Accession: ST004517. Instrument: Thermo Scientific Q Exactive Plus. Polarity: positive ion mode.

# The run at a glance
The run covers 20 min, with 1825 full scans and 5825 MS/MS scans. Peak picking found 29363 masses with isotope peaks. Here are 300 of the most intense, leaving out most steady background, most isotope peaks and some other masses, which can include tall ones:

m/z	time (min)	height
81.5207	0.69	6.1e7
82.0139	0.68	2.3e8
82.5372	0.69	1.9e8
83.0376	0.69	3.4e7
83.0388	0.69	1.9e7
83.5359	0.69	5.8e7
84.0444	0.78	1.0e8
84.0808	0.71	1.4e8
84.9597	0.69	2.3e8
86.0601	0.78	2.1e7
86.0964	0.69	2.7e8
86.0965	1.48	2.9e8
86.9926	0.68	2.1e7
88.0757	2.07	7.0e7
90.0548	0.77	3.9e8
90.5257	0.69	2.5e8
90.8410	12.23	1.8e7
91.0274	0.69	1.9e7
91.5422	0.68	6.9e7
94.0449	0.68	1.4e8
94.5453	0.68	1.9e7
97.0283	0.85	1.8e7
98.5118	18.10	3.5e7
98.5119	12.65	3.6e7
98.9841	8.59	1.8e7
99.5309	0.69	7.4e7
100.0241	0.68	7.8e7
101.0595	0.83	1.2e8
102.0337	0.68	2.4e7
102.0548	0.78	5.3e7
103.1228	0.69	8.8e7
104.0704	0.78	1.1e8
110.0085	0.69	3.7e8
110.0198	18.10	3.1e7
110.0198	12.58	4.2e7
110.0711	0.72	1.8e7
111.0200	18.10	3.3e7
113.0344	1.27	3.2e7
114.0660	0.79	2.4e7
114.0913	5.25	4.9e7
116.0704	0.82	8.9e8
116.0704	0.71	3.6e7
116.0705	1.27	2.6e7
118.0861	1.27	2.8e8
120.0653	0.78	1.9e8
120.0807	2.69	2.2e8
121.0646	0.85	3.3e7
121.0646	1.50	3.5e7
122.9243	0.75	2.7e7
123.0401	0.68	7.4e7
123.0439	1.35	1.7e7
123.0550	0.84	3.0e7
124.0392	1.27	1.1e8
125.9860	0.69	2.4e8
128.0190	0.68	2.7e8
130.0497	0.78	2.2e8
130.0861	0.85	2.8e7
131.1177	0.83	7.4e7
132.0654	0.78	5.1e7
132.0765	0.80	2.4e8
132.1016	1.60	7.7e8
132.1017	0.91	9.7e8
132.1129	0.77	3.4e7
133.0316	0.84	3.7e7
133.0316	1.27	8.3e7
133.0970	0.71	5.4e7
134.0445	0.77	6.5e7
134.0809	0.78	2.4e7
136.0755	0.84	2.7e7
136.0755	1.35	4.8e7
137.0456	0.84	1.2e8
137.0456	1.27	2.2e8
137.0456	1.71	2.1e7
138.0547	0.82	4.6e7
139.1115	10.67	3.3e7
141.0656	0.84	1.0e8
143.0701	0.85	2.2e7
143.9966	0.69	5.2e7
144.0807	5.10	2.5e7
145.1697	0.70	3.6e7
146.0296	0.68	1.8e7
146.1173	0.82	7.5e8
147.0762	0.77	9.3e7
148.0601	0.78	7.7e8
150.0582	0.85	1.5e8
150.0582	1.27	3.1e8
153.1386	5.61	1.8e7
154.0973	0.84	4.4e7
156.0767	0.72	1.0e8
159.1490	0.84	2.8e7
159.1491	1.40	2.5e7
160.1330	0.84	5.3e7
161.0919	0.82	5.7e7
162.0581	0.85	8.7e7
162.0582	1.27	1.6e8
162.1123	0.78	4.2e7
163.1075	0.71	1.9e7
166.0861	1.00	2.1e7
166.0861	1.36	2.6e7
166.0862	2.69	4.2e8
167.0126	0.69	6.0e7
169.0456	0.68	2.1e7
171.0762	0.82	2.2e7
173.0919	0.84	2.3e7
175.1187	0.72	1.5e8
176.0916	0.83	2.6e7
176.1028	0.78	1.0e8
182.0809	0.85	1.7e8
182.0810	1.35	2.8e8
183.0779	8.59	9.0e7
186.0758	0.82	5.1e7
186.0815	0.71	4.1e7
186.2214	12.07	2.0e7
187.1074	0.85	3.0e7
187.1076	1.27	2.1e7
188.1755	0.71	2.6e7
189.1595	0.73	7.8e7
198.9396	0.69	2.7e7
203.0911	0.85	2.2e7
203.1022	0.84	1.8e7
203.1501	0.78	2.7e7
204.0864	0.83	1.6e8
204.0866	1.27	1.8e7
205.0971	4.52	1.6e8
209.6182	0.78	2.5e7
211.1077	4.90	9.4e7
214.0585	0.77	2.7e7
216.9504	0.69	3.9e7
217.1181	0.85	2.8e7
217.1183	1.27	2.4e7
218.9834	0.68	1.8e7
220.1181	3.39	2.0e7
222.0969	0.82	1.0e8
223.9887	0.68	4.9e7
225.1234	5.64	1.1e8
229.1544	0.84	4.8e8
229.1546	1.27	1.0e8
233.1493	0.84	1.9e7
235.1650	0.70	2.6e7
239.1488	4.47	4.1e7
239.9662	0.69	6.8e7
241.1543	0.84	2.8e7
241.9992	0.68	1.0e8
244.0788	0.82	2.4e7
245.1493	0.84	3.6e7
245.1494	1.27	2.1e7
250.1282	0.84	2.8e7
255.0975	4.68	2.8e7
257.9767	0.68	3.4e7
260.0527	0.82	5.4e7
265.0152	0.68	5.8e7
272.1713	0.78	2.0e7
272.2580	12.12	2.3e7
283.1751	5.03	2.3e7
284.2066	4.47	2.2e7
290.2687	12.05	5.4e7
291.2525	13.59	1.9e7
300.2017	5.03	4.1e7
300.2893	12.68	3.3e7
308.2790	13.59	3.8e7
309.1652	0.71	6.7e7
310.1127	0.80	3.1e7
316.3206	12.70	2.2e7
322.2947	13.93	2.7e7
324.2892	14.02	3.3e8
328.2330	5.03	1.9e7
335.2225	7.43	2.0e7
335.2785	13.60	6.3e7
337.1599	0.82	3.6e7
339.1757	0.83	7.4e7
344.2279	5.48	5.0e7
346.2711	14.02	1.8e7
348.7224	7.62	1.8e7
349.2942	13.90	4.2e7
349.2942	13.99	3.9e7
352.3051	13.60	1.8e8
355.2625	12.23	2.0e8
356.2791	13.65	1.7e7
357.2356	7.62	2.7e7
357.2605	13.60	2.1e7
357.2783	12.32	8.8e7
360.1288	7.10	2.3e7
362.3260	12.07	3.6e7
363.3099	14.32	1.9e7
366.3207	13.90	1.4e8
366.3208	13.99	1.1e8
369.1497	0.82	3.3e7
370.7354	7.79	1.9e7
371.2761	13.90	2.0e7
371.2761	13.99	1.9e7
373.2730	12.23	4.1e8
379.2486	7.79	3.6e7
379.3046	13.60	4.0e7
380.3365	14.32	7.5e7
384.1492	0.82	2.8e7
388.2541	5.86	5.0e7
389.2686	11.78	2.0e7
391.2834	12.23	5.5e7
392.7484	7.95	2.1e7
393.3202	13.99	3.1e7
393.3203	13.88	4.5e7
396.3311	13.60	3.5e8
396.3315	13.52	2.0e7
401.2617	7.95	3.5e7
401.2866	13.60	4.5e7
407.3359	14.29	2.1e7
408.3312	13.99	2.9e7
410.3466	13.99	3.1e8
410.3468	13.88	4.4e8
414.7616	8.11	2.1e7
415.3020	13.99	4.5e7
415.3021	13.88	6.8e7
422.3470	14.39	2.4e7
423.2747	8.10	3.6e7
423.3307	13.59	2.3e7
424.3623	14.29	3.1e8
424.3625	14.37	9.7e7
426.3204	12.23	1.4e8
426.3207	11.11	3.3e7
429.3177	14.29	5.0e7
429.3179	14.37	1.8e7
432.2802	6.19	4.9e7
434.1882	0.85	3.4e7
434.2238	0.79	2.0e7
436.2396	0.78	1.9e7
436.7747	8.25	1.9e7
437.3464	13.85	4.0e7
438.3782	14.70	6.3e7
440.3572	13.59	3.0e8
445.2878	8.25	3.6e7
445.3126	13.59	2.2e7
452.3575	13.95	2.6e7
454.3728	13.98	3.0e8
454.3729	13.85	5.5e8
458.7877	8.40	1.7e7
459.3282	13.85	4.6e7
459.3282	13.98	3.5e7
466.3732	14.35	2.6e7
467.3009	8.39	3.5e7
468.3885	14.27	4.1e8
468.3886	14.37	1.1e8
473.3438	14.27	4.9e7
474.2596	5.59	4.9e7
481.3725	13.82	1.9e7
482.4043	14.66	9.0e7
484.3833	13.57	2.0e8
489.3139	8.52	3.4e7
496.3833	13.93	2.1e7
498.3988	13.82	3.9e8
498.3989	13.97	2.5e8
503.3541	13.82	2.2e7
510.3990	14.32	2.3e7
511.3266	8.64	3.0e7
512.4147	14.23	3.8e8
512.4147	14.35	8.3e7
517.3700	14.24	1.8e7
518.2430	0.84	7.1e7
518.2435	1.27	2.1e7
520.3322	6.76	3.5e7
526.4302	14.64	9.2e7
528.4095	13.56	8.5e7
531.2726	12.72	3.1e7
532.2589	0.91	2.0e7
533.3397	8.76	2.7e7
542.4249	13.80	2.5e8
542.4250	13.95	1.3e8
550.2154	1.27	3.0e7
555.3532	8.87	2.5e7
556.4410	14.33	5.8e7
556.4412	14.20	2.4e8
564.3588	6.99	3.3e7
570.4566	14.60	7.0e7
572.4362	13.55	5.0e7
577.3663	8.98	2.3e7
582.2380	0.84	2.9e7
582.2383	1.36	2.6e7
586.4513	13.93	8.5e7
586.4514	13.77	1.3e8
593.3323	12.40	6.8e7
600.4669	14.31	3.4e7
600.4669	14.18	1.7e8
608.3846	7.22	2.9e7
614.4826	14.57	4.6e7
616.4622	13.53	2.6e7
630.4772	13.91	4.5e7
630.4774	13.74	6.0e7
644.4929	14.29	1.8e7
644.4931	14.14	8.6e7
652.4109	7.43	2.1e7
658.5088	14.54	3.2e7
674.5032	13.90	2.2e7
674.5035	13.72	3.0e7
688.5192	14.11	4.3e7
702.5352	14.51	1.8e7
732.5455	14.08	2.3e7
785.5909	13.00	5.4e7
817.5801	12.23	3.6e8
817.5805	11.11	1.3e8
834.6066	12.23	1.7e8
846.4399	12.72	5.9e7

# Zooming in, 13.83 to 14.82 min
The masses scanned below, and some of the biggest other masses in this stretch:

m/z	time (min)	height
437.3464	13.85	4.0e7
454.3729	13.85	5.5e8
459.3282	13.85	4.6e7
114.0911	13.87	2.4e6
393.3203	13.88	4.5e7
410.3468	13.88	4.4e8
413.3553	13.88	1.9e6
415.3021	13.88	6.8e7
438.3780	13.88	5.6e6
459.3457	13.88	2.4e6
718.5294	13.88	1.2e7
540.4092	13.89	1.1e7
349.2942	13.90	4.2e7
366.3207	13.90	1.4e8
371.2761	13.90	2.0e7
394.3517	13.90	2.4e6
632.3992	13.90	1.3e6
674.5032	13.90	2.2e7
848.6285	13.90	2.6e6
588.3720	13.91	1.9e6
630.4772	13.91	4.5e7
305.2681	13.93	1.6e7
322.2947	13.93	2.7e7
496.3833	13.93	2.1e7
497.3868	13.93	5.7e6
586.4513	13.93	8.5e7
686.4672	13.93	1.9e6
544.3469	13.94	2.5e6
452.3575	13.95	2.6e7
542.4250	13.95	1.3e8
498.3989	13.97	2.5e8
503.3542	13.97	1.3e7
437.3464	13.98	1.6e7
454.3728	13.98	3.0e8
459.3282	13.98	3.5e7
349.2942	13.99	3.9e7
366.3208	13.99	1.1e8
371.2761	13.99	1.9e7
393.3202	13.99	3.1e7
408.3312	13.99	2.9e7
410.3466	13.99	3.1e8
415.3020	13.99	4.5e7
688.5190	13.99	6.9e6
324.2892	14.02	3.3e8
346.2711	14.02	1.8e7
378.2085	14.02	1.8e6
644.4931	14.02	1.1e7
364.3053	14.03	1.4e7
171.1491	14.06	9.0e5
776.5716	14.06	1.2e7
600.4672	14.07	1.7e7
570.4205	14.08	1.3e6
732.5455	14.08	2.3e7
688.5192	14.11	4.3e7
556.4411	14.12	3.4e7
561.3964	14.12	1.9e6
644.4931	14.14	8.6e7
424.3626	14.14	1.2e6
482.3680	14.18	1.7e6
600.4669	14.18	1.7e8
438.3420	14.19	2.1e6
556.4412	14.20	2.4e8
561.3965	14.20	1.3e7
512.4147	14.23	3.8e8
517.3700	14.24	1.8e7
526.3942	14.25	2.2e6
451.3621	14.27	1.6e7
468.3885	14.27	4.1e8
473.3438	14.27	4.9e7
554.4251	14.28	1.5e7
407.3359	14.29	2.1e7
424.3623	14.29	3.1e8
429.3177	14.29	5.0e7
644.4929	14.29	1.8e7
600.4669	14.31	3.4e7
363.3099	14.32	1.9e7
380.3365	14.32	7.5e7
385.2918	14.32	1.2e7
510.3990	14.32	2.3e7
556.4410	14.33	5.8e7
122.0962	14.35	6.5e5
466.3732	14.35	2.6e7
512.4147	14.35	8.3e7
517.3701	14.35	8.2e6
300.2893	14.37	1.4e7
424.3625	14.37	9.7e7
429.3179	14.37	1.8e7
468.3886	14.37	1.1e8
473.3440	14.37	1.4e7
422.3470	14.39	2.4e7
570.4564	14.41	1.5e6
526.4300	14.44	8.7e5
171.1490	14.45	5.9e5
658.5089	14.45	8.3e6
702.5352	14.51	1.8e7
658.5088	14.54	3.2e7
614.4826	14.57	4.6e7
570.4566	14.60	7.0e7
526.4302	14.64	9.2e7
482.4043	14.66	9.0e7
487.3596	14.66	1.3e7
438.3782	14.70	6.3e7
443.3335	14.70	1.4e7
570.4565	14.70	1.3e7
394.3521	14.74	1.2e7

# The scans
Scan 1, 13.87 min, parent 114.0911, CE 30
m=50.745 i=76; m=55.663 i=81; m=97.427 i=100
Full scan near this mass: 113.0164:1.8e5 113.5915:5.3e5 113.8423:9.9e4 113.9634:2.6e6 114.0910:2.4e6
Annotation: Best ion formula, uncertain: C6H12NO+. This scan alone may not settle the call. Much of the strong signal is not assigned to this ion. The spectrum may be mixed.

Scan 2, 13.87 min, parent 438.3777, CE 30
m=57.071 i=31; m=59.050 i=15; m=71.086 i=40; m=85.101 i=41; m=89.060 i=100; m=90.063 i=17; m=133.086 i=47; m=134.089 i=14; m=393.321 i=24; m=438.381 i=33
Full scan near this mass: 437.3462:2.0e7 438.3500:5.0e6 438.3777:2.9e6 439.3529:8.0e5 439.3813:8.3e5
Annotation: Best ion formula, uncertain: C23H52NO6+. Estimated probability 0.61. The spectrum may be mixed.
Structure candidates for C23H48O6 [M+NH4]+, most likely first:
- 2-[2-[2-[2-(2-tridecoxyethoxy)ethoxy]ethoxy]ethoxy]ethanol, CCCCCCCCCCCCCOCCOCCOCCOCCOCCO: 0.43
- other: 0.57
Annotated peaks:
- 57.071 C4H9+
- 59.050 C3H7O+
- 71.086 C5H11+
- 85.101 C6H13+
- 393.321 C21H45O6+ (C2H7N lost)
- 438.381 C23H52NO6+ (precursor)

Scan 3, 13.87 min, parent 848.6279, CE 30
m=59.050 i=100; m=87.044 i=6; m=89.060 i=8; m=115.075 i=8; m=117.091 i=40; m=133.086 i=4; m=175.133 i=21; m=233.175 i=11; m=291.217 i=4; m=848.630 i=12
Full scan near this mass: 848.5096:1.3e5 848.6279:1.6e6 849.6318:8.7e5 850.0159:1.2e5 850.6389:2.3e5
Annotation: [M+NH4]+ of C42H86O15, probably CC(O)COC(C)COC(C)COC(C)COC(C)COC(C)COC(C)COC(C)COC(C)COC(C)COC(C)COC(C)COC(C)COC(C)CO. Estimated probability 0.76.
Structure candidates for C42H86O15 [M+NH4]+, most likely first:
- CC(O)COC(C)COC(C)COC(C)COC(C)COC(C)COC(C)COC(C)COC(C)COC(C)COC(C)COC(C)COC(C)COC(C)CO: 0.76
- other: 0.24
Annotated peaks:
- 59.050 C3H7O+
- 87.044 C4H7O2+
- 89.060 C4H9O2+
- 115.075 C6H11O2+
- 117.091 C6H13O2+
- 175.133 C9H19O3+
- 233.175 C12H25O4+
- 848.630 C42H90NO15+ (precursor)

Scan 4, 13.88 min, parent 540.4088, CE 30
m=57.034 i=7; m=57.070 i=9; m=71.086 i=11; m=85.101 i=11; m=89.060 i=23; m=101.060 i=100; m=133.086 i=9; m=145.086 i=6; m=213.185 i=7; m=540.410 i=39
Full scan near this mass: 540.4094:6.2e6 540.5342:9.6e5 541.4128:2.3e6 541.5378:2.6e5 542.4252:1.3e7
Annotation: Best ion formula, uncertain: C27H58NO9+. Estimated probability 0.59.
Structure candidates for C27H54O9 [M+NH4]+, most likely first:
- CCCCCCCCCCOCCOCCOCCOCCOCCOCCOCCOCC(C)=O: 0.39
- other: 0.61
Annotated peaks:
- 57.034 C3H5O+
- 57.070 C4H9+
- 71.086 C5H11+
- 85.101 C6H13+
- 89.060 C4H9O2+
- 101.060 C5H9O2+
- 145.086 C7H13O3+
- 213.185 C13H25O2+
- 540.410 C27H58NO9+ (precursor)

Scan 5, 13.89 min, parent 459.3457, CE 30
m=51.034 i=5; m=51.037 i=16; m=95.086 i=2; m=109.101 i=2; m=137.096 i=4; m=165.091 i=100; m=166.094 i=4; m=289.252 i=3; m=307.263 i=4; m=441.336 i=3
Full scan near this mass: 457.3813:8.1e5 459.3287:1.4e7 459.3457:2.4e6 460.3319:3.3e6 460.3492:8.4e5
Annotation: Ion C29H47O4+, likely [M+H]+ of C29H46O4; structure open. Estimated probability 0.87. Class: Prenol lipids. The spectrum may be mixed.
Annotated peaks:
- 165.091 C10H13O2+

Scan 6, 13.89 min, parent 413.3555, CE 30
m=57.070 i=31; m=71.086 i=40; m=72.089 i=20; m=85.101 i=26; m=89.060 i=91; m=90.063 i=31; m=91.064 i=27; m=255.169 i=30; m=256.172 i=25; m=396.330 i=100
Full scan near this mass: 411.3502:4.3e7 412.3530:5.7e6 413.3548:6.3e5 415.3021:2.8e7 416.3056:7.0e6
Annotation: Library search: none. Formula: undetermined. Mass differences fit NH3 to 396.330. Small ions: 89.060 C4H9O2+, 85.101 C6H13+, 71.086 C5H11+, 57.070 C4H9+. Commonly read as 89.060 (polyethylene glycol unit), though other structures fit.

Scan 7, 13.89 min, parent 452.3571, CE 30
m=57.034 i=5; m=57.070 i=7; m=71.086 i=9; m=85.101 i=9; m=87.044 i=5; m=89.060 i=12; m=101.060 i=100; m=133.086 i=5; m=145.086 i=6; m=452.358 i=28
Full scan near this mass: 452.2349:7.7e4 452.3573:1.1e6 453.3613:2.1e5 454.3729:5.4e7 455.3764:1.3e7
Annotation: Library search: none. Tentative formulas, best first: C23H50NO7+ 0.61. Top candidate: [M+NH4]+ of C23H46O7. Under C23H50NO7+: peaks explained: 145.086 C7H13O3+, 101.060 C5H9O2+, 89.060 C4H9O2+, 87.044 C4H7O2+, 85.101 C6H13+, 71.086 C5H11+, 57.070 C4H9+, 57.034 C3H5O+.

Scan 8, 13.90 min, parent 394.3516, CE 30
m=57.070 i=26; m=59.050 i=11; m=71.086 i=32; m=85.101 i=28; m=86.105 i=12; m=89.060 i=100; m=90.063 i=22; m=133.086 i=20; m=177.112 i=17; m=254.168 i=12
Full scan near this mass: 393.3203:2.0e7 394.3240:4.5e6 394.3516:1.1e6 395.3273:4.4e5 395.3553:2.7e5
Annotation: Best ion formula, uncertain: C21H48NO5+. This scan alone may not settle the call. Estimated probability 0.72. The spectrum may be mixed.
Structure candidates for C21H44O5 [M+NH4]+, most likely first:
- 2-[2-[2-(2-tridecoxyethoxy)ethoxy]ethoxy]ethanol, CCCCCCCCCCCCCOCCOCCOCCOCCO: 0.25
- other: 0.75
Annotated peaks:
- 57.070 C4H9+
- 59.050 C3H7O+
- 71.086 C5H11+
- 85.101 C6H13+

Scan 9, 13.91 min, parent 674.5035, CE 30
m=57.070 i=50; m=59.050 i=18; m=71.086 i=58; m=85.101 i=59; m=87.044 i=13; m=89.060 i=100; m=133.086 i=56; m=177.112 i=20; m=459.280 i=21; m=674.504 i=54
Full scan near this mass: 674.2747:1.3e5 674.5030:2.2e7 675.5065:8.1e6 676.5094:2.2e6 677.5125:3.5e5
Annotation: Tentatively CCCCCCCCCCCOCCOCCOCCOCCOCCOCCOCCOCCOCCOCCOCCO or a related isomer (C33H68O12, [M+NH4]+). Estimated probability 0.63. Class: Organooxygen compounds.
Annotated peaks:
- 57.070 C4H9+
- 59.050 C3H7O+
- 71.086 C5H11+
- 85.101 C6H13+
- 87.044 C4H7O2+
- 89.060 C4H9O2+
- 177.112 C8H17O4+
- 459.280 C20H43O11+
- 674.504 C33H72NO12+ (precursor)

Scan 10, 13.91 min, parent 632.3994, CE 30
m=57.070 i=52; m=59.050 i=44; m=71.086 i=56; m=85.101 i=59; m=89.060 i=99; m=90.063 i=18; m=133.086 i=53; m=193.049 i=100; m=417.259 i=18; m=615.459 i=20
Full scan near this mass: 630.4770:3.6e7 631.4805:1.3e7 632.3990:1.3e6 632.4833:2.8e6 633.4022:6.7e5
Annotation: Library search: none. Formula: undetermined. Small ions: 89.060 C4H9O2+, 85.101 C6H13+, 71.086 C5H11+, 59.050 C3H7O+, 57.070 C4H9+. Commonly read as 89.060 (polyethylene glycol unit), though other structures fit. The spectrum may be mixed.

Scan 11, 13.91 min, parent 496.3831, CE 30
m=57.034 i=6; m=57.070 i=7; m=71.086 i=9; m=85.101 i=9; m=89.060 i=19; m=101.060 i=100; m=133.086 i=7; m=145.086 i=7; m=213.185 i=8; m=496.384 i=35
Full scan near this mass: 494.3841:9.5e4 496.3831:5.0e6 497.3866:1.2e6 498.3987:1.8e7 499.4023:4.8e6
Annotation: Ion C25H54NO8+, likely [M+NH4]+ of C25H50O8; structure open. Estimated probability 0.82.
Structure candidates for C25H50O8 [M+NH4]+, most likely first:
- CCCCCCCCCCOCCOCCOCCOCCOCCOCCOCC(C)=O: 0.27
- CCCCCCCCCCOCCOCCOCCOCCOCCOCCC(=O)OCC: 0.04
- other: 0.69
Annotated peaks:
- 57.034 C3H5O+
- 57.070 C4H9+
- 71.086 C5H11+
- 85.101 C6H13+
- 89.060 C4H9O2+
- 101.060 C5H9O2+
- 145.086 C7H13O3+
- 213.185 C13H25O2+
- 496.384 C25H54NO8+ (precursor)

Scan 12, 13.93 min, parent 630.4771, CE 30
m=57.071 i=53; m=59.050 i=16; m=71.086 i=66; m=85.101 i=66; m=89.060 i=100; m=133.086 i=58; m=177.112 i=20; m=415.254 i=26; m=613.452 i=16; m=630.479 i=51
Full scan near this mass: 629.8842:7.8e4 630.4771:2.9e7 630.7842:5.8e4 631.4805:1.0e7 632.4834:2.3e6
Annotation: Tentatively CCCCCCCCCCCOCCOCCOCCOCCOCCOCCOCCOCCOCCOCCO or a related isomer (C31H64O11, [M+NH4]+). Estimated probability 0.58. Class: Organooxygen compounds.
Annotated peaks:
- 57.071 C4H9+
- 59.050 C3H7O+
- 71.086 C5H11+
- 85.101 C6H13+
- 89.060 C4H9O2+
- 177.112 C8H17O4+
- 415.254 C18H39O10+
- 613.452 C31H65O11+ (NH3 lost)
- 630.479 C31H68NO11+ (precursor)

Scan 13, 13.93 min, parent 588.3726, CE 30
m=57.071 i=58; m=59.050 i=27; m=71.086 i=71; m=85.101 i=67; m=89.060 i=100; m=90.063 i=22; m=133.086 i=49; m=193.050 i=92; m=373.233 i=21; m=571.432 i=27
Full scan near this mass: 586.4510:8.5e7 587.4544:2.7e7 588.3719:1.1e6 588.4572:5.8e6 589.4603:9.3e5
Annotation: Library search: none. Formula: undetermined. Small ions: 89.060 C4H9O2+, 85.101 C6H13+, 71.086 C5H11+, 59.050 C3H7O+, 57.071 C4H9+. Commonly read as 89.060 (polyethylene glycol unit), though other structures fit. The spectrum may be mixed.

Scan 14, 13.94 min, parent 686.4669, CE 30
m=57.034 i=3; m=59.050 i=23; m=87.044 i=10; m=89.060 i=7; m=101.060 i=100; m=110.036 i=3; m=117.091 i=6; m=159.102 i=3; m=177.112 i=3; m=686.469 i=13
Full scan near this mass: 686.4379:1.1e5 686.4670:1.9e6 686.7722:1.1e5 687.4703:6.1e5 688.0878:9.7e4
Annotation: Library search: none. Tentative formulas, best first: C33H68NO13+ 0.40. Small ions: 117.091 C6H13O2+, 101.060 C5H9O2+, 89.060 C4H9O2+, 87.044 C4H7O2+, 59.050 C3H7O+.

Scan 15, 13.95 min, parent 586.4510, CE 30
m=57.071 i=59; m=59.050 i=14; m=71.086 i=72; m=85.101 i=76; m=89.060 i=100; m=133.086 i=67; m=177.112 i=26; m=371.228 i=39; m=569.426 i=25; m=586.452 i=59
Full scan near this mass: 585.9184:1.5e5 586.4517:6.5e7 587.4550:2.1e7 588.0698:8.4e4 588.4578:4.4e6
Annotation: Tentatively CCCCCCCCCCCOCCOCCOCCOCCOCCOCCOCCOCCOCCO or a related isomer (C29H60O10, [M+NH4]+). Estimated probability 0.60.
Annotated peaks:
- 57.071 C4H9+
- 59.050 C3H7O+
- 71.086 C5H11+
- 85.101 C6H13+
- 89.060 C4H9O2+
- 177.112 C8H17O4+
- 371.228 C16H35O9+
- 569.426 C29H61O10+ (NH3 lost)
- 586.452 C29H64NO10+ (precursor)

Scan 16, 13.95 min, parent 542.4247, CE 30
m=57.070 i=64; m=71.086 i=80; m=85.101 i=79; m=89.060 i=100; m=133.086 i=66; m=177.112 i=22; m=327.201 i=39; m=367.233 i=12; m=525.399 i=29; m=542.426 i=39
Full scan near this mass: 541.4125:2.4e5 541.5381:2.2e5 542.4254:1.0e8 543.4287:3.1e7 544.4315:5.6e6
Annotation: Tentatively CCCCCCCCCCOCC(C)OCCOCCOCCOCCOCCOCCOCCO or a related isomer (C27H56O9, [M+NH4]+). Estimated probability 0.52. Class: Organooxygen compounds.
Structure candidates for C27H56O9 [M+NH4]+, most likely first:
- CCCCCCCCCCOCC(C)OCCOCCOCCOCCOCCOCCOCCO: 0.39
- CCCCCCCCCCOCCCOCCOCCOCCOCCOCCOCCOCCO (in silico): 0.04
- CCCCCCCCCCCOCCOCCOCCOCCOCCOCCOCCOCCO: 0.03
- other: 0.54
Annotated peaks:
- 57.070 C4H9+
- 71.086 C5H11+
- 85.101 C6H13+
- 89.060 C4H9O2+
- 177.112 C8H17O4+
- 327.201 C14H31O8+
- 525.399 C27H57O9+ (NH3 lost)
- 542.426 C27H60NO9+ (precursor)

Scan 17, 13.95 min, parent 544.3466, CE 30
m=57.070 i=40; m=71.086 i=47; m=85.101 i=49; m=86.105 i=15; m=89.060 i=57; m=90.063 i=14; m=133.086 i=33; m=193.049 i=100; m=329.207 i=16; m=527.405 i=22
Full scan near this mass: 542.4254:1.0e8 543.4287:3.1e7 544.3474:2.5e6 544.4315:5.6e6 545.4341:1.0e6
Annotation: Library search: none. Formula: undetermined. Small ions: 89.060 C4H9O2+, 85.101 C6H13+, 71.086 C5H11+, 57.070 C4H9+. Commonly read as 89.060 (polyethylene glycol unit), though other structures fit. The spectrum may be mixed.

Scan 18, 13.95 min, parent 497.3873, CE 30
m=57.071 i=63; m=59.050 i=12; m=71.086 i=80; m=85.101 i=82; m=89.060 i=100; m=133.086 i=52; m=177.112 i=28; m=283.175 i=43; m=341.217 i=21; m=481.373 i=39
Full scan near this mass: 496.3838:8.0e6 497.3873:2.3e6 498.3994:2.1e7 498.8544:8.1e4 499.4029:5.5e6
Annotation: Ion C25H54NO8+, likely [M+NH4]+ of C25H50O8; structure open. The selected precursor is its M+1 isotope peak. Estimated probability 0.75.

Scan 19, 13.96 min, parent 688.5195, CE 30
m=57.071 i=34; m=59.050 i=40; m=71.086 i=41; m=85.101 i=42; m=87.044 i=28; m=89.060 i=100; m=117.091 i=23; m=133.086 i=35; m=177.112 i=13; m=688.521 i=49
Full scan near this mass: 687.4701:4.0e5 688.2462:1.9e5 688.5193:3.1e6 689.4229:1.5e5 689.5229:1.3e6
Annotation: Tentatively CCCCCCCCCCCCOCCOCCOCCOCCOCCOCCOCCOCCOCCOCCOCCO or a related isomer (C34H70O12, [M+NH4]+). Estimated probability 0.54. Class: Organooxygen compounds.
Annotated peaks:
- 57.071 C4H9+
- 59.050 C3H7O+
- 71.086 C5H11+
- 85.101 C6H13+
- 87.044 C4H7O2+
- 89.060 C4H9O2+
- 117.091 C6H13O2+
- 177.112 C8H17O4+
- 688.521 C34H74NO12+ (precursor)

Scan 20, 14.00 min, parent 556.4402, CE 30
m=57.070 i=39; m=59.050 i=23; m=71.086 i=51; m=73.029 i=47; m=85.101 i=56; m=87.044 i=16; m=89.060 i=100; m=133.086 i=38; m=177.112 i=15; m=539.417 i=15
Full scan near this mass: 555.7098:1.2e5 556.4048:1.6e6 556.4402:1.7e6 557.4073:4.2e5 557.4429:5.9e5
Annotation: Ion C28H62NO9+, likely [M+NH4]+ of C28H58O9; structure open. Estimated probability 0.97.
Structure candidates for C28H58O9 [M+NH4]+, most likely first:
- CCCCCCCCCCOCC(C)OCC(C)OCCOCCOCCOCCOCCOCCO: 0.43
- Octaethylene glycol monododecyl ether, CCCCCCCCCCCCOCCOCCOCCOCCOCCOCCOCCOCCO: 0.05
- other: 0.52
Annotated peaks:
- 57.070 C4H9+
- 59.050 C3H7O+
- 71.086 C5H11+
- 73.029 C3H5O2+
- 85.101 C6H13+
- 87.044 C4H7O2+
- 89.060 C4H9O2+
- 177.112 C8H17O4+
- 539.417 C28H59O9+ (NH3 lost)

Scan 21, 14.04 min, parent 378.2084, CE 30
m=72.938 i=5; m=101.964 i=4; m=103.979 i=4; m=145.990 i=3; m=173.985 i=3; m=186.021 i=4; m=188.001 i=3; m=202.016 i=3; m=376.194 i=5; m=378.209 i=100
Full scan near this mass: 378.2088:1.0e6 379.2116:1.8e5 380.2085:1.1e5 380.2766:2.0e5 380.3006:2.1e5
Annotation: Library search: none. Formula: undetermined.

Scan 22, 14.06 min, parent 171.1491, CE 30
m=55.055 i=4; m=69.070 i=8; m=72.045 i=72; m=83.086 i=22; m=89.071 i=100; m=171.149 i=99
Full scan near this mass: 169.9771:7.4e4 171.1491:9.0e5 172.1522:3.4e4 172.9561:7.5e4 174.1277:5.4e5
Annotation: Ion C9H19N2O+, likely [M+H]+ of C9H18N2O; structure open. Estimated probability 0.90.
Structure candidates for C9H18N2O [M+H]+, most likely first:
- 3-Cyclohexyl-1,1-dimethylurea, CN(C)C(=O)NC1CCCCC1: 0.28
- other: 0.72
Annotated peaks:
- 69.070 C5H9+
- 72.045 C3H6NO+ (C6H13N lost)
- 83.086 C6H11+ (C3H8N2O lost)
- 89.071 C3H9N2O+ (C6H10 lost)
- 171.149 C9H19N2O+ (precursor)

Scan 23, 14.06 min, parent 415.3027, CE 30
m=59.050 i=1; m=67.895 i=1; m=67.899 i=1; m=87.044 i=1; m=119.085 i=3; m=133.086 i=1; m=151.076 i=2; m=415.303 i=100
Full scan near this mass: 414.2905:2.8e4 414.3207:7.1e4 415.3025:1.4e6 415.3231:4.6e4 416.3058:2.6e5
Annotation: Ion C21H44NaO6+, likely [M+Na]+ of C21H44O6; structure open. This ion alone may not settle the call. Estimated probability 0.91.
Annotated peaks:
- 59.050 C3H7O+
- 87.044 C4H7O2+
- 119.085 C9H11+
- 151.076 C9H11O2+
- 415.303 C21H44NaO6+ (precursor)

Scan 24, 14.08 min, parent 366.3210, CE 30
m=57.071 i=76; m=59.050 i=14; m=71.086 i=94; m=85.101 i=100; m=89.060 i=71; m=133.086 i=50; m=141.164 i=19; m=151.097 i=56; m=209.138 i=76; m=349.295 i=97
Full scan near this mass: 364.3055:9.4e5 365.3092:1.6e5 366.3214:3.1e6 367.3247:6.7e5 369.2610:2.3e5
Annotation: Ion C19H44NO5+, likely [M+NH4]+ of C19H40O5; structure open. Estimated probability 0.96.
Annotated peaks:
- 57.071 C4H9+
- 59.050 C3H7O+
- 71.086 C5H11+
- 85.101 C6H13+
- 141.164 C10H21+
- 151.097 C6H15O4+
- 209.138 C9H21O5+
- 349.295 C19H41O5+ (NH3 lost)

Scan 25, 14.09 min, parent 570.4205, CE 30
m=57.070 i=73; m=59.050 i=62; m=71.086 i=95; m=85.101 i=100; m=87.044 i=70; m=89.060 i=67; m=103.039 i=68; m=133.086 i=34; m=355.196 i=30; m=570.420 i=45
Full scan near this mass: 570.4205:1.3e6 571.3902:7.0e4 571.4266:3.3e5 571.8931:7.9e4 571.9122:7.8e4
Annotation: Ion C28H60NO10+, likely [M+NH4]+ of C28H56O10; structure open. Estimated probability 0.93.
Annotated peaks:
- 57.070 C4H9+
- 59.050 C3H7O+
- 71.086 C5H11+
- 85.101 C6H13+
- 87.044 C4H7O2+
- 89.060 C4H9O2+
- 103.039 C4H7O3+
- 355.196 C15H31O9+
- 570.420 C28H60NO10+ (precursor)

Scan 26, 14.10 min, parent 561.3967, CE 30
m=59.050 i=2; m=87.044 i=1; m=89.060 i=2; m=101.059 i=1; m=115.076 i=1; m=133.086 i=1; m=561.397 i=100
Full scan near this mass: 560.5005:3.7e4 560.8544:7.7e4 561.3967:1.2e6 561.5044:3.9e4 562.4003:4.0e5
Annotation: Comes out with scan 20, and together they fit one molecule, C28H58O9, as [M+NH4]+ there and [M+Na]+ here. Tentatively CCCCCCCCCCOCC(C)OCC(C)OCCOCCOCCOCCOCCOCCO or a related isomer (C28H58O9, [M+Na]+). Estimated probability 0.50. Class: Organooxygen compounds. This ion alone may not settle the call.
Annotated peaks:
- 59.050 C3H7O+
- 87.044 C4H7O2+
- 89.060 C4H9O2+
- 101.059 C5H9O2+
- 115.076 C6H11O2+
- 561.397 C28H58NaO9+ (precursor)

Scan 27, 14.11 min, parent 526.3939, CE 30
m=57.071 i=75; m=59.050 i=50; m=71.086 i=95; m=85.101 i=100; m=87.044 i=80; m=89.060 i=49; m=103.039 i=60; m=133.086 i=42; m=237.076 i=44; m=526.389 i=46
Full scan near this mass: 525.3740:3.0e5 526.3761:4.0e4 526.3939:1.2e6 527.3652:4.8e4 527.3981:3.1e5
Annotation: Composition C26H56NO9+; not identified further. Estimated probability 0.95. Class: Carboxylic acids and derivatives.
Annotated peaks:
- 57.071 C4H9+
- 59.050 C3H7O+
- 71.086 C5H11+
- 85.101 C6H13+
- 87.044 C4H7O2+
- 89.060 C4H9O2+
- 103.039 C4H7O3+
- 526.389 C26H56NO9+ (precursor)

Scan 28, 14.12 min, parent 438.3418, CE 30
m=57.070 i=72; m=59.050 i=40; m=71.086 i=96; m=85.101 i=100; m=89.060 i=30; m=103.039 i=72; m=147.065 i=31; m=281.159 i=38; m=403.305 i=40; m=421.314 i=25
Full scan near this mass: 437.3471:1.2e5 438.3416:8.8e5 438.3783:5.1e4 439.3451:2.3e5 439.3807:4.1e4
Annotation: Ion C22H48NO7+, likely [M+NH4]+ of C22H44O7; structure open. Estimated probability 0.87.
Annotated peaks:
- 57.070 C4H9+
- 59.050 C3H7O+
- 71.086 C5H11+
- 85.101 C6H13+
- 89.060 C4H9O2+
- 103.039 C4H7O3+
- 147.065 C6H11O4+
- 281.159 C12H25O7+
- 403.305 C22H43O6+ (H2O + NH3 lost)
- 421.314 C22H45O7+ (NH3 lost)

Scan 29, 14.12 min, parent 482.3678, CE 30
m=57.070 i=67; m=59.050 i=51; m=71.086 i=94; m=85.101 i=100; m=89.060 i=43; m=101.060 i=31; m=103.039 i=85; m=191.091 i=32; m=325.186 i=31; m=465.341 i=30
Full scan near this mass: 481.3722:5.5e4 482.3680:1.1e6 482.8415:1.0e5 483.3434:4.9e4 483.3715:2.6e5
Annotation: Ion C24H52NO8+, likely [M+NH4]+ of C24H48O8; structure open. Estimated probability 0.92.
Annotated peaks:
- 57.070 C4H9+
- 59.050 C3H7O+
- 71.086 C5H11+
- 85.101 C6H13+
- 89.060 C4H9O2+
- 101.060 C5H9O2+
- 103.039 C4H7O3+
- 191.091 C8H15O5+
- 325.186 C14H29O8+
- 465.341 C24H49O8+ (NH3 lost)

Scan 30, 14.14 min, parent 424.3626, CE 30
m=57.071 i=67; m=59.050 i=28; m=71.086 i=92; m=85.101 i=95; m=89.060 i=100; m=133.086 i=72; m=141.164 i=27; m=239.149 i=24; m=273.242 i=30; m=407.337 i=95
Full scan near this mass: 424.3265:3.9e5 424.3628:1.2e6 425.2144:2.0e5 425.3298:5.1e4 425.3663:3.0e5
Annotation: Ion C22H50NO6+, likely [M+NH4]+ of C22H46O6; structure open. Estimated probability 0.94.
Annotated peaks:
- 57.071 C4H9+
- 59.050 C3H7O+
- 71.086 C5H11+
- 85.101 C6H13+
- 141.164 C10H21+
- 239.149 C10H23O6+
- 407.337 C22H47O6+ (NH3 lost)

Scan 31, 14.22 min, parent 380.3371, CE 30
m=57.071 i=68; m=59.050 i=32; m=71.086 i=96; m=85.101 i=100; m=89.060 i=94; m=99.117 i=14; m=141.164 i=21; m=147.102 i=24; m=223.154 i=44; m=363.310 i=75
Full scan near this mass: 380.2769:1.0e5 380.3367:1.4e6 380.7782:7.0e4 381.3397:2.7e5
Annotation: Tentatively 2-[2-[2-[2-(5-methylundecoxy)ethoxy]ethoxy]ethoxy]ethanol, CCCCCCC(C)CCCCOCCOCCOCCOCCO or a related isomer (C20H42O5, [M+NH4]+). Estimated probability 0.51.
Annotated peaks:
- 57.071 C4H9+
- 59.050 C3H7O+
- 71.086 C5H11+
- 85.101 C6H13+
- 99.117 C7H15+
- 141.164 C10H21+
- 147.102 C7H15O3+
- 223.154 C10H23O5+
- 363.310 C20H43O5+ (NH3 lost)

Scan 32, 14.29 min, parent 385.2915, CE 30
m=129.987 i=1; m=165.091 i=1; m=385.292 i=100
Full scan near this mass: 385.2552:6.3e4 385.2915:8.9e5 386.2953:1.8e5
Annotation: Comes out with scan 31, and together they fit one molecule, C20H42O5, as [M+NH4]+ there and [M+Na]+ here. The ion is then C20H42NaO5+.

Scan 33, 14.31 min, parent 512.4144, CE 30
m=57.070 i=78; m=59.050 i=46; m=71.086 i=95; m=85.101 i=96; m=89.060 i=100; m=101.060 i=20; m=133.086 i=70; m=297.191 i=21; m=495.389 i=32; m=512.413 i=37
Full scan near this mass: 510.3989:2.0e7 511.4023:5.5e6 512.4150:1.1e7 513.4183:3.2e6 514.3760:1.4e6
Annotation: Tentatively Dodecylheptaglycol, CCCCCCCCCCCCOCCOCCOCCOCCOCCOCCOCCO or a related isomer (C26H54O8, [M+NH4]+). Estimated probability 0.51. Class: Organooxygen compounds.
Annotated peaks:
- 57.070 C4H9+
- 59.050 C3H7O+
- 71.086 C5H11+
- 85.101 C6H13+
- 89.060 C4H9O2+
- 101.060 C5H9O2+
- 297.191 C13H29O7+
- 495.389 C26H55O8+ (NH3 lost)
- 512.413 C26H58NO8+ (precursor)

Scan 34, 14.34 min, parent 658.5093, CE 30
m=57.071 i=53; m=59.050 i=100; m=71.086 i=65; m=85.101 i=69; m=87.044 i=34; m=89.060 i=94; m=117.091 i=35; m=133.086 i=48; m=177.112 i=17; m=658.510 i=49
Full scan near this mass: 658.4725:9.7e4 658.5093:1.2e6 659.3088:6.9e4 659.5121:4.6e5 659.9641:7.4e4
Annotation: Ion C33H72NO11+, likely [M+NH4]+ of C33H68O11; structure open. Estimated probability 0.93. Class: Organooxygen compounds.
Structure candidates for C33H68O11 [M+NH4]+, most likely first:
- CCCCCCCCCCOCC(C)OCC(C)OCC(C)OCCOCCOCCOCCOCCOCCOCCO: 0.49
- other: 0.51
Annotated peaks:
- 57.071 C4H9+
- 59.050 C3H7O+
- 71.086 C5H11+
- 85.101 C6H13+
- 87.044 C4H7O2+
- 89.060 C4H9O2+
- 117.091 C6H13O2+
- 177.112 C8H17O4+
- 658.510 C33H72NO11+ (precursor)

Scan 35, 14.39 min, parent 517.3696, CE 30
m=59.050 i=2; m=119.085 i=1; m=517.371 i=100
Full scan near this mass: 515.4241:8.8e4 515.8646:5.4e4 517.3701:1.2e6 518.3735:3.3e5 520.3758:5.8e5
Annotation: Elutes with scan 33, and the two masses fit one molecule, C26H54O8, as [M+NH4]+ there and [M+Na]+ here. The ion is then C26H54NaO8+.
Annotated peaks:
- 59.050 C3H7O+
- 119.085 C9H11+
- 517.371 C26H54NaO8+ (precursor)

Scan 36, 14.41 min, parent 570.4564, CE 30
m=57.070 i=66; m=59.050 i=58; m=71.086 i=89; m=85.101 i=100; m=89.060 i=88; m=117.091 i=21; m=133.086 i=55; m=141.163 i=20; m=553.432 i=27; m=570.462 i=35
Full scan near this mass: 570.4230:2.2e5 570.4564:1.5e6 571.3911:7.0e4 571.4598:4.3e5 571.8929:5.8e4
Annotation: Ion C29H64NO9+, likely [M+NH4]+ of C29H60O9; structure open. Estimated probability 0.96.
Structure candidates for C29H60O9 [M+NH4]+, most likely first:
- CCCCCCCCCCOCC(C)OCC(C)OCC(C)OCCOCCOCCOCCOCCO (in silico): 0.21
- other: 0.79
Annotated peaks:
- 57.070 C4H9+
- 59.050 C3H7O+
- 71.086 C5H11+
- 85.101 C6H13+
- 89.060 C4H9O2+
- 117.091 C6H13O2+
- 141.163 C10H21+
- 553.432 C29H61O9+ (NH3 lost)
- 570.462 C29H64NO9+ (precursor)

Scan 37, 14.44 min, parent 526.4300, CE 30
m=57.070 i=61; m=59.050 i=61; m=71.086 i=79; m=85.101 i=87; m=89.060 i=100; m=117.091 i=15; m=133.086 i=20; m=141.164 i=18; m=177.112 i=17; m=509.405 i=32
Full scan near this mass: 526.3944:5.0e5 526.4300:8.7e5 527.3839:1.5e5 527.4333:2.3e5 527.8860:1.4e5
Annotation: Ion C27H60NO8+, likely [M+NH4]+ of C27H56O8; structure open. Estimated probability 0.93. Class: Organooxygen compounds.
Structure candidates for C27H56O8 [M+NH4]+, most likely first:
- CCCCCCCCCCOCC(C)OCC(C)OCC(C)OCCOCCOCCOCCO (in silico): 0.18
- other: 0.82
Annotated peaks:
- 57.070 C4H9+
- 59.050 C3H7O+
- 71.086 C5H11+
- 85.101 C6H13+
- 117.091 C6H13O2+
- 141.164 C10H21+
- 509.405 C27H57O8+ (NH3 lost)

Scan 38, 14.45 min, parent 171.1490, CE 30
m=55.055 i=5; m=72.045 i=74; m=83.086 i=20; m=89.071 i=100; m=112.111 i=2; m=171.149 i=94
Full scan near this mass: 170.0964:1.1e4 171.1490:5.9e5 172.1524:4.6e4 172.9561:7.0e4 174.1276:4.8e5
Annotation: Ion C9H19N2O+, likely [M+H]+ of C9H18N2O; structure open. Estimated probability 0.91.
Structure candidates for C9H18N2O [M+H]+, most likely first:
- 3-Cyclohexyl-1,1-dimethylurea, CN(C)C(=O)NC1CCCCC1: 0.28
- other: 0.72
Annotated peaks:
- 55.055 C4H7+
- 72.045 C3H6NO+ (C6H13N lost)
- 83.086 C6H11+ (C3H8N2O lost)
- 89.071 C3H9N2O+ (C6H10 lost)
- 171.149 C9H19N2O+ (precursor)

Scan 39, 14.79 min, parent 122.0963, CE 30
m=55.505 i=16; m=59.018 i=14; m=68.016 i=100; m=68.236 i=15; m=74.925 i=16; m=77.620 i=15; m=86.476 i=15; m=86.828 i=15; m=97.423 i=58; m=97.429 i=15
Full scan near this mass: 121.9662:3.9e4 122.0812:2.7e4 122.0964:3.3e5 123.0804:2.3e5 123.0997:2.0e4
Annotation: Best ion formula, uncertain: C8H12N+. Much of the strong signal is not assigned to this ion.

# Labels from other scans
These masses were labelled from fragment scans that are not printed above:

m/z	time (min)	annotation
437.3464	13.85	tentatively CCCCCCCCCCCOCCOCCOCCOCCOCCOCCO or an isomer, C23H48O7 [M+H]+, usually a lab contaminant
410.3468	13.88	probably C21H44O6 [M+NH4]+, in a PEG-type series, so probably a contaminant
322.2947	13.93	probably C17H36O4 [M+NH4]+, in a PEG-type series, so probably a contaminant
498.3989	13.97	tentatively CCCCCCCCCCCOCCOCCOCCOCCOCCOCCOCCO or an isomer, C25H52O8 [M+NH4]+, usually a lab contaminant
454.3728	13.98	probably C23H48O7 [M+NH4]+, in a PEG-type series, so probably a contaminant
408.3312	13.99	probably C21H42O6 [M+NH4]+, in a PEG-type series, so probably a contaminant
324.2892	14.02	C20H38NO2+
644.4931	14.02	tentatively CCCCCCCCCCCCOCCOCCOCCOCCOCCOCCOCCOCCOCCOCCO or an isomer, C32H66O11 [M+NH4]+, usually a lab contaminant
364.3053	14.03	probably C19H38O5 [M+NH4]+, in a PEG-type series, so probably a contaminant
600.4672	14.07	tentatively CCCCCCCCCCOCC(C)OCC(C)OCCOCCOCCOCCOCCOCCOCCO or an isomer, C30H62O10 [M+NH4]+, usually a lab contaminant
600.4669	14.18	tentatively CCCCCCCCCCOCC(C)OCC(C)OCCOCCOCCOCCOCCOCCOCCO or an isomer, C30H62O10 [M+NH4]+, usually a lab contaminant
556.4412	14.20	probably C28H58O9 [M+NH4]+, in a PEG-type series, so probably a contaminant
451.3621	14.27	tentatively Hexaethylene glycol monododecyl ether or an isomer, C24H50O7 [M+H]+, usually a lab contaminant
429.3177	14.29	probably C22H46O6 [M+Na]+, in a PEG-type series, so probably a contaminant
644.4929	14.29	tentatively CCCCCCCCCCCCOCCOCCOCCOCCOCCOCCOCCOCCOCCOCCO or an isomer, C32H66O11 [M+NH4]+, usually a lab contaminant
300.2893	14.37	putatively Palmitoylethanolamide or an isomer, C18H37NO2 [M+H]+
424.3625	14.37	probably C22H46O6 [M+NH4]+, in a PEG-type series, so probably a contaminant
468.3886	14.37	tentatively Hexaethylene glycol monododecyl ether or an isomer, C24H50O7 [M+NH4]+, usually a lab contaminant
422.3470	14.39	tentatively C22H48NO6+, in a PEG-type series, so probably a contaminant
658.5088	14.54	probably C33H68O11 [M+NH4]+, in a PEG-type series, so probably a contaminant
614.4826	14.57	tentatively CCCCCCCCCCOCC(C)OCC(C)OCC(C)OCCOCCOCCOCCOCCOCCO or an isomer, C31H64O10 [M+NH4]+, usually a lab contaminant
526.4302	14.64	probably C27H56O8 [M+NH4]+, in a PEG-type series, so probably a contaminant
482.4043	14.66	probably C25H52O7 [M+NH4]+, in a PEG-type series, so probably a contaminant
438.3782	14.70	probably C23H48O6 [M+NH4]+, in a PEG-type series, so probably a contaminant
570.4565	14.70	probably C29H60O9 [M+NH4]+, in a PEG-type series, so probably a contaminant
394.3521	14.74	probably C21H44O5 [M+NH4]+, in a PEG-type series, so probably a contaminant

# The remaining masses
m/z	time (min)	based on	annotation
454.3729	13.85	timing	probably [M+NH4]+ of the molecule that gives 437.3464 (tentatively CCCCCCCCCCCOCCOCCOCCOCCOCCOCCO or an isomer), usually a lab contaminant
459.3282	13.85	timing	probably [M+Na]+ of the molecule that gives 437.3464 (tentatively CCCCCCCCCCCOCCOCCOCCOCCOCCOCCO or an isomer), usually a lab contaminant
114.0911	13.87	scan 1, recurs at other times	tentatively C6H12NO+ (the spectrum may be mixed) (perhaps background, or a peak's tail)
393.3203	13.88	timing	probably [M+H]+ of the molecule that gives 410.3468 (C21H44O6), in a PEG-type series, so probably a contaminant
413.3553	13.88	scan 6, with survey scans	probably an isotope peak of 410.3468
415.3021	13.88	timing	probably [M+Na]+ of the molecule that gives 410.3468 (C21H44O6), in a PEG-type series, so probably a contaminant
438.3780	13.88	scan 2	tentatively C23H52NO6+ (the spectrum may be mixed), in a PEG-type series, so probably a contaminant
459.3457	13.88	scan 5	probably C29H46O4 [M+H]+ (the spectrum may be mixed)
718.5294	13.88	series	likely an ethoxylated polymer, one of a series with steps of C2H4O
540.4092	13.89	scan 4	tentatively C27H58NO9+, in a PEG-type series, so probably a contaminant
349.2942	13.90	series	likely an ethoxylated polymer, one of a series with steps of C2H4O
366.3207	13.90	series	likely an ethoxylated polymer, one of a series with steps of C2H4O
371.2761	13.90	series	likely an ethoxylated polymer, one of a series with steps of C2H4O
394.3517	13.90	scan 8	tentatively C21H48NO5+ (the spectrum may be mixed), in a PEG-type series, so probably a contaminant
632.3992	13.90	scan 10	not assigned
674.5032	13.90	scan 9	tentatively CCCCCCCCCCCOCCOCCOCCOCCOCCOCCOCCOCCOCCOCCOCCO or an isomer, C33H68O12 [M+NH4]+, usually a lab contaminant
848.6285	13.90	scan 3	likely CC(O)COC(C)COC(C)COC(C)COC(C)COC(C)COC(C)COC(C)COC(C)COC(C)COC(C)COC(C)COC(C)COC(C)CO, C42H86O15 [M+NH4]+, usually a lab contaminant
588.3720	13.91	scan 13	not assigned
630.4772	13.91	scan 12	tentatively CCCCCCCCCCCOCCOCCOCCOCCOCCOCCOCCOCCOCCOCCO or an isomer, C31H64O11 [M+NH4]+, usually a lab contaminant
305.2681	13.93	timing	probably [M+H]+ of the molecule that gives 322.2947 (C17H36O4), in a PEG-type series, so probably a contaminant
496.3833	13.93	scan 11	probably C25H50O8 [M+NH4]+, in a PEG-type series, so probably a contaminant
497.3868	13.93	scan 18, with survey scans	probably an isotope peak of 496.3833
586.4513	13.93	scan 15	tentatively CCCCCCCCCCCOCCOCCOCCOCCOCCOCCOCCOCCOCCO or an isomer, C29H60O10 [M+NH4]+, usually a lab contaminant
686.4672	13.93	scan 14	not assigned
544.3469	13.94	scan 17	not assigned
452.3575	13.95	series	likely an ethoxylated polymer, one of a series with steps of C2H4O
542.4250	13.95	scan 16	tentatively CCCCCCCCCCOCC(C)OCCOCCOCCOCCOCCOCCOCCO or an isomer, C27H56O9 [M+NH4]+, usually a lab contaminant
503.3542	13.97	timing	probably [M+Na]+ of the molecule that gives 498.3989 (tentatively CCCCCCCCCCCOCCOCCOCCOCCOCCOCCOCCO or an isomer), usually a lab contaminant
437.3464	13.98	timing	probably [M+H]+ of the molecule that gives 454.3728 (C23H48O7), in a PEG-type series, so probably a contaminant
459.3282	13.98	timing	probably [M+Na]+ of the molecule that gives 454.3728 (C23H48O7), in a PEG-type series, so probably a contaminant
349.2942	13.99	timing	probably [M+H]+ of the molecule that gives 366.3208 (C19H40O5), in a PEG-type series, so probably a contaminant
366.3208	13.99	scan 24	probably C19H40O5 [M+NH4]+, in a PEG-type series, so probably a contaminant
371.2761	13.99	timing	probably [M+Na]+ of the molecule that gives 366.3208 (C19H40O5), in a PEG-type series, so probably a contaminant
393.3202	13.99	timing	probably [M+H]+ of the molecule that gives 415.3020 (C21H44O6), in a PEG-type series, so probably a contaminant
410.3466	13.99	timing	probably [M+NH4]+ of the molecule that gives 415.3020 (C21H44O6), in a PEG-type series, so probably a contaminant
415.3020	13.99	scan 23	probably C21H44O6 [M+Na]+, in a PEG-type series, so probably a contaminant
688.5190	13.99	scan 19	tentatively CCCCCCCCCCCCOCCOCCOCCOCCOCCOCCOCCOCCOCCOCCOCCO or an isomer, C34H70O12 [M+NH4]+, usually a lab contaminant
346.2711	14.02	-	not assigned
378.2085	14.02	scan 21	not assigned
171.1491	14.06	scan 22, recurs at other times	probably C9H18N2O [M+H]+ (perhaps background, or a peak's tail)
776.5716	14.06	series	likely an ethoxylated polymer, one of a series with steps of C2H4O
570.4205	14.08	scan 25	probably C28H56O10 [M+NH4]+
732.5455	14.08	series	likely an ethoxylated polymer, one of a series with steps of C2H4O
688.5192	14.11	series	likely an ethoxylated polymer, one of a series with steps of C2H4O
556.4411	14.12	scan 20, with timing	probably [M+NH4]+ of the molecule that gives 561.3964 (tentatively CCCCCCCCCCOCC(C)OCC(C)OCCOCCOCCOCCOCCOCCO or an isomer), usually a lab contaminant
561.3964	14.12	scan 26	tentatively CCCCCCCCCCOCC(C)OCC(C)OCCOCCOCCOCCOCCOCCO or an isomer, C28H58O9 [M+Na]+, usually a lab contaminant
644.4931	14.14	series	likely an ethoxylated polymer, one of a series with steps of C2H4O
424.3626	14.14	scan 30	probably C22H46O6 [M+NH4]+
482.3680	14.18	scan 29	probably C24H48O8 [M+NH4]+
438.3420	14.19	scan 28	probably C22H44O7 [M+NH4]+
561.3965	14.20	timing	probably [M+Na]+ of the molecule that gives 556.4412 (C28H58O9), in a PEG-type series, so probably a contaminant
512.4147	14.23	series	likely an ethoxylated polymer, one of a series with steps of C2H4O
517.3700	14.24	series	likely an ethoxylated polymer, one of a series with steps of C2H4O
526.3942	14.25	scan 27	C26H56NO9+
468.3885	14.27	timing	probably [M+NH4]+ of the molecule that gives 451.3621 (tentatively Hexaethylene glycol monododecyl ether or an isomer), usually a lab contaminant
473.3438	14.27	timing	probably [M+Na]+ of the molecule that gives 451.3621 (tentatively Hexaethylene glycol monododecyl ether or an isomer), usually a lab contaminant
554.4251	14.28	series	likely an ethoxylated polymer, one of a series with steps of C2H4O
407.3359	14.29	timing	probably [M+H]+ of the molecule that gives 429.3177 (C22H46O6), in a PEG-type series, so probably a contaminant
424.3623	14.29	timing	probably [M+NH4]+ of the molecule that gives 429.3177 (C22H46O6), in a PEG-type series, so probably a contaminant
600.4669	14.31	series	likely an ethoxylated polymer, one of a series with steps of C2H4O
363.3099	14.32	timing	probably [M+H]+ of the molecule that gives 380.3365 (C20H42O5), usually a lab contaminant
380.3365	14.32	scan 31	tentatively 2-[2-[2-[2-(5-methylundecoxy)ethoxy]ethoxy]ethoxy]ethanol or an isomer, C20H42O5 [M+NH4]+, usually a lab contaminant
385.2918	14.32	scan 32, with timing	probably [M+Na]+ of the molecule that gives 380.3365 (C20H42O5), usually a lab contaminant
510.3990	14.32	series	likely an ethoxylated polymer, one of a series with steps of C2H4O
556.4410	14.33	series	likely an ethoxylated polymer, one of a series with steps of C2H4O
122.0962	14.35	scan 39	tentatively C8H12N+ (the spectrum may be mixed)
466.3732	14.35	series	likely an ethoxylated polymer, one of a series with steps of C2H4O
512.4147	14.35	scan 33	tentatively Dodecylheptaglycol or an isomer, C26H54O8 [M+NH4]+, usually a lab contaminant
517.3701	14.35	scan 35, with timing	probably [M+Na]+ of the molecule that gives 512.4147 (tentatively Dodecylheptaglycol or an isomer), usually a lab contaminant
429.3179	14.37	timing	probably [M+Na]+ of the molecule that gives 424.3625 (C22H46O6), in a PEG-type series, so probably a contaminant
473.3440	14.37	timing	probably [M+Na]+ of the molecule that gives 468.3886 (tentatively Hexaethylene glycol monododecyl ether or an isomer), usually a lab contaminant
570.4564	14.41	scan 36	probably C29H60O9 [M+NH4]+
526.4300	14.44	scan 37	probably C27H56O8 [M+NH4]+
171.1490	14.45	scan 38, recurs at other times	probably C9H18N2O [M+H]+ (perhaps background, or a peak's tail)
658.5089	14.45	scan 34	probably C33H68O11 [M+NH4]+
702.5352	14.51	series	likely an ethoxylated polymer, one of a series with steps of C2H4O
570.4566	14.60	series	likely an ethoxylated polymer, one of a series with steps of C2H4O
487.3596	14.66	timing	probably [M+Na]+ of the molecule that gives 482.4043 (C25H52O7), in a PEG-type series, so probably a contaminant
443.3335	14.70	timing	probably [M+Na]+ of the molecule that gives 438.3782 (C23H48O6), in a PEG-type series, so probably a contaminant

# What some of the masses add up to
- At 13.85 min, 3 masses probably come from one molecule, tentatively CCCCCCCCCCCOCCOCCOCCOCCOCCOCCO or an isomer (C23H48O7), usually a lab contaminant: 437.3464 [M+H]+, 459.3282 [M+Na]+ and 454.3729 [M+NH4]+.
- At 13.88 min, 3 masses probably come from one molecule, C21H44O6, in a PEG-type series, so probably a contaminant: 410.3468 [M+NH4]+, 393.3203 [M+H]+ and 415.3021 [M+Na]+.
- At 13.93 min, 2 masses probably come from one molecule, C17H36O4, in a PEG-type series, so probably a contaminant: 322.2947 [M+NH4]+ and 305.2681 [M+H]+.
- At 13.97 min, 2 masses probably come from one molecule, tentatively CCCCCCCCCCCOCCOCCOCCOCCOCCOCCOCCO or an isomer (C25H52O8), usually a lab contaminant: 498.3989 [M+NH4]+ and 503.3542 [M+Na]+.
- At 13.98 min, 3 masses probably come from one molecule, C23H48O7, in a PEG-type series, so probably a contaminant: 454.3728 [M+NH4]+, 437.3464 [M+H]+ and 459.3282 [M+Na]+.
- At 13.99 min, 3 masses probably come from one molecule, C19H40O5, in a PEG-type series, so probably a contaminant: 366.3208 [M+NH4]+, 349.2942 [M+H]+ and 371.2761 [M+Na]+.
- At 13.99 min, 3 masses probably come from one molecule, C21H44O6, in a PEG-type series, so probably a contaminant: 415.3020 [M+Na]+, 393.3202 [M+H]+ and 410.3466 [M+NH4]+.
- At 14.12 min, 2 masses probably come from one molecule, tentatively CCCCCCCCCCOCC(C)OCC(C)OCCOCCOCCOCCOCCOCCO or an isomer (C28H58O9), usually a lab contaminant: 561.3964 [M+Na]+ and 556.4411 [M+NH4]+.
- At 14.20 min, 2 masses probably come from one molecule, C28H58O9, in a PEG-type series, so probably a contaminant: 556.4412 [M+NH4]+ and 561.3965 [M+Na]+.
- At 14.27 min, 3 masses probably come from one molecule, tentatively Hexaethylene glycol monododecyl ether or an isomer (C24H50O7), usually a lab contaminant: 451.3621 [M+H]+, 473.3438 [M+Na]+ and 468.3885 [M+NH4]+.
- At 14.29 min, 3 masses probably come from one molecule, C22H46O6, in a PEG-type series, so probably a contaminant: 429.3177 [M+Na]+, 407.3359 [M+H]+ and 424.3623 [M+NH4]+.
- At 14.32 min, 3 masses probably come from one molecule, tentatively 2-[2-[2-[2-(5-methylundecoxy)ethoxy]ethoxy]ethoxy]ethanol or an isomer (C20H42O5), usually a lab contaminant: 380.3365 [M+NH4]+, 363.3099 [M+H]+ and 385.2918 [M+Na]+.
- At 14.35 min, 2 masses probably come from one molecule, tentatively Dodecylheptaglycol or an isomer (C26H54O8), usually a lab contaminant: 512.4147 [M+NH4]+ and 517.3701 [M+Na]+.
- At 14.37 min, 2 masses probably come from one molecule, tentatively Hexaethylene glycol monododecyl ether or an isomer (C24H50O7), usually a lab contaminant: 468.3886 [M+NH4]+ and 473.3440 [M+Na]+.
- At 14.37 min, 2 masses probably come from one molecule, C22H46O6, in a PEG-type series, so probably a contaminant: 424.3625 [M+NH4]+ and 429.3179 [M+Na]+.
- At 14.66 min, 2 masses probably come from one molecule, C25H52O7, in a PEG-type series, so probably a contaminant: 482.4043 [M+NH4]+ and 487.3596 [M+Na]+.
- At 14.70 min, 2 masses probably come from one molecule, C23H48O6, in a PEG-type series, so probably a contaminant: 438.3782 [M+NH4]+ and 443.3335 [M+Na]+.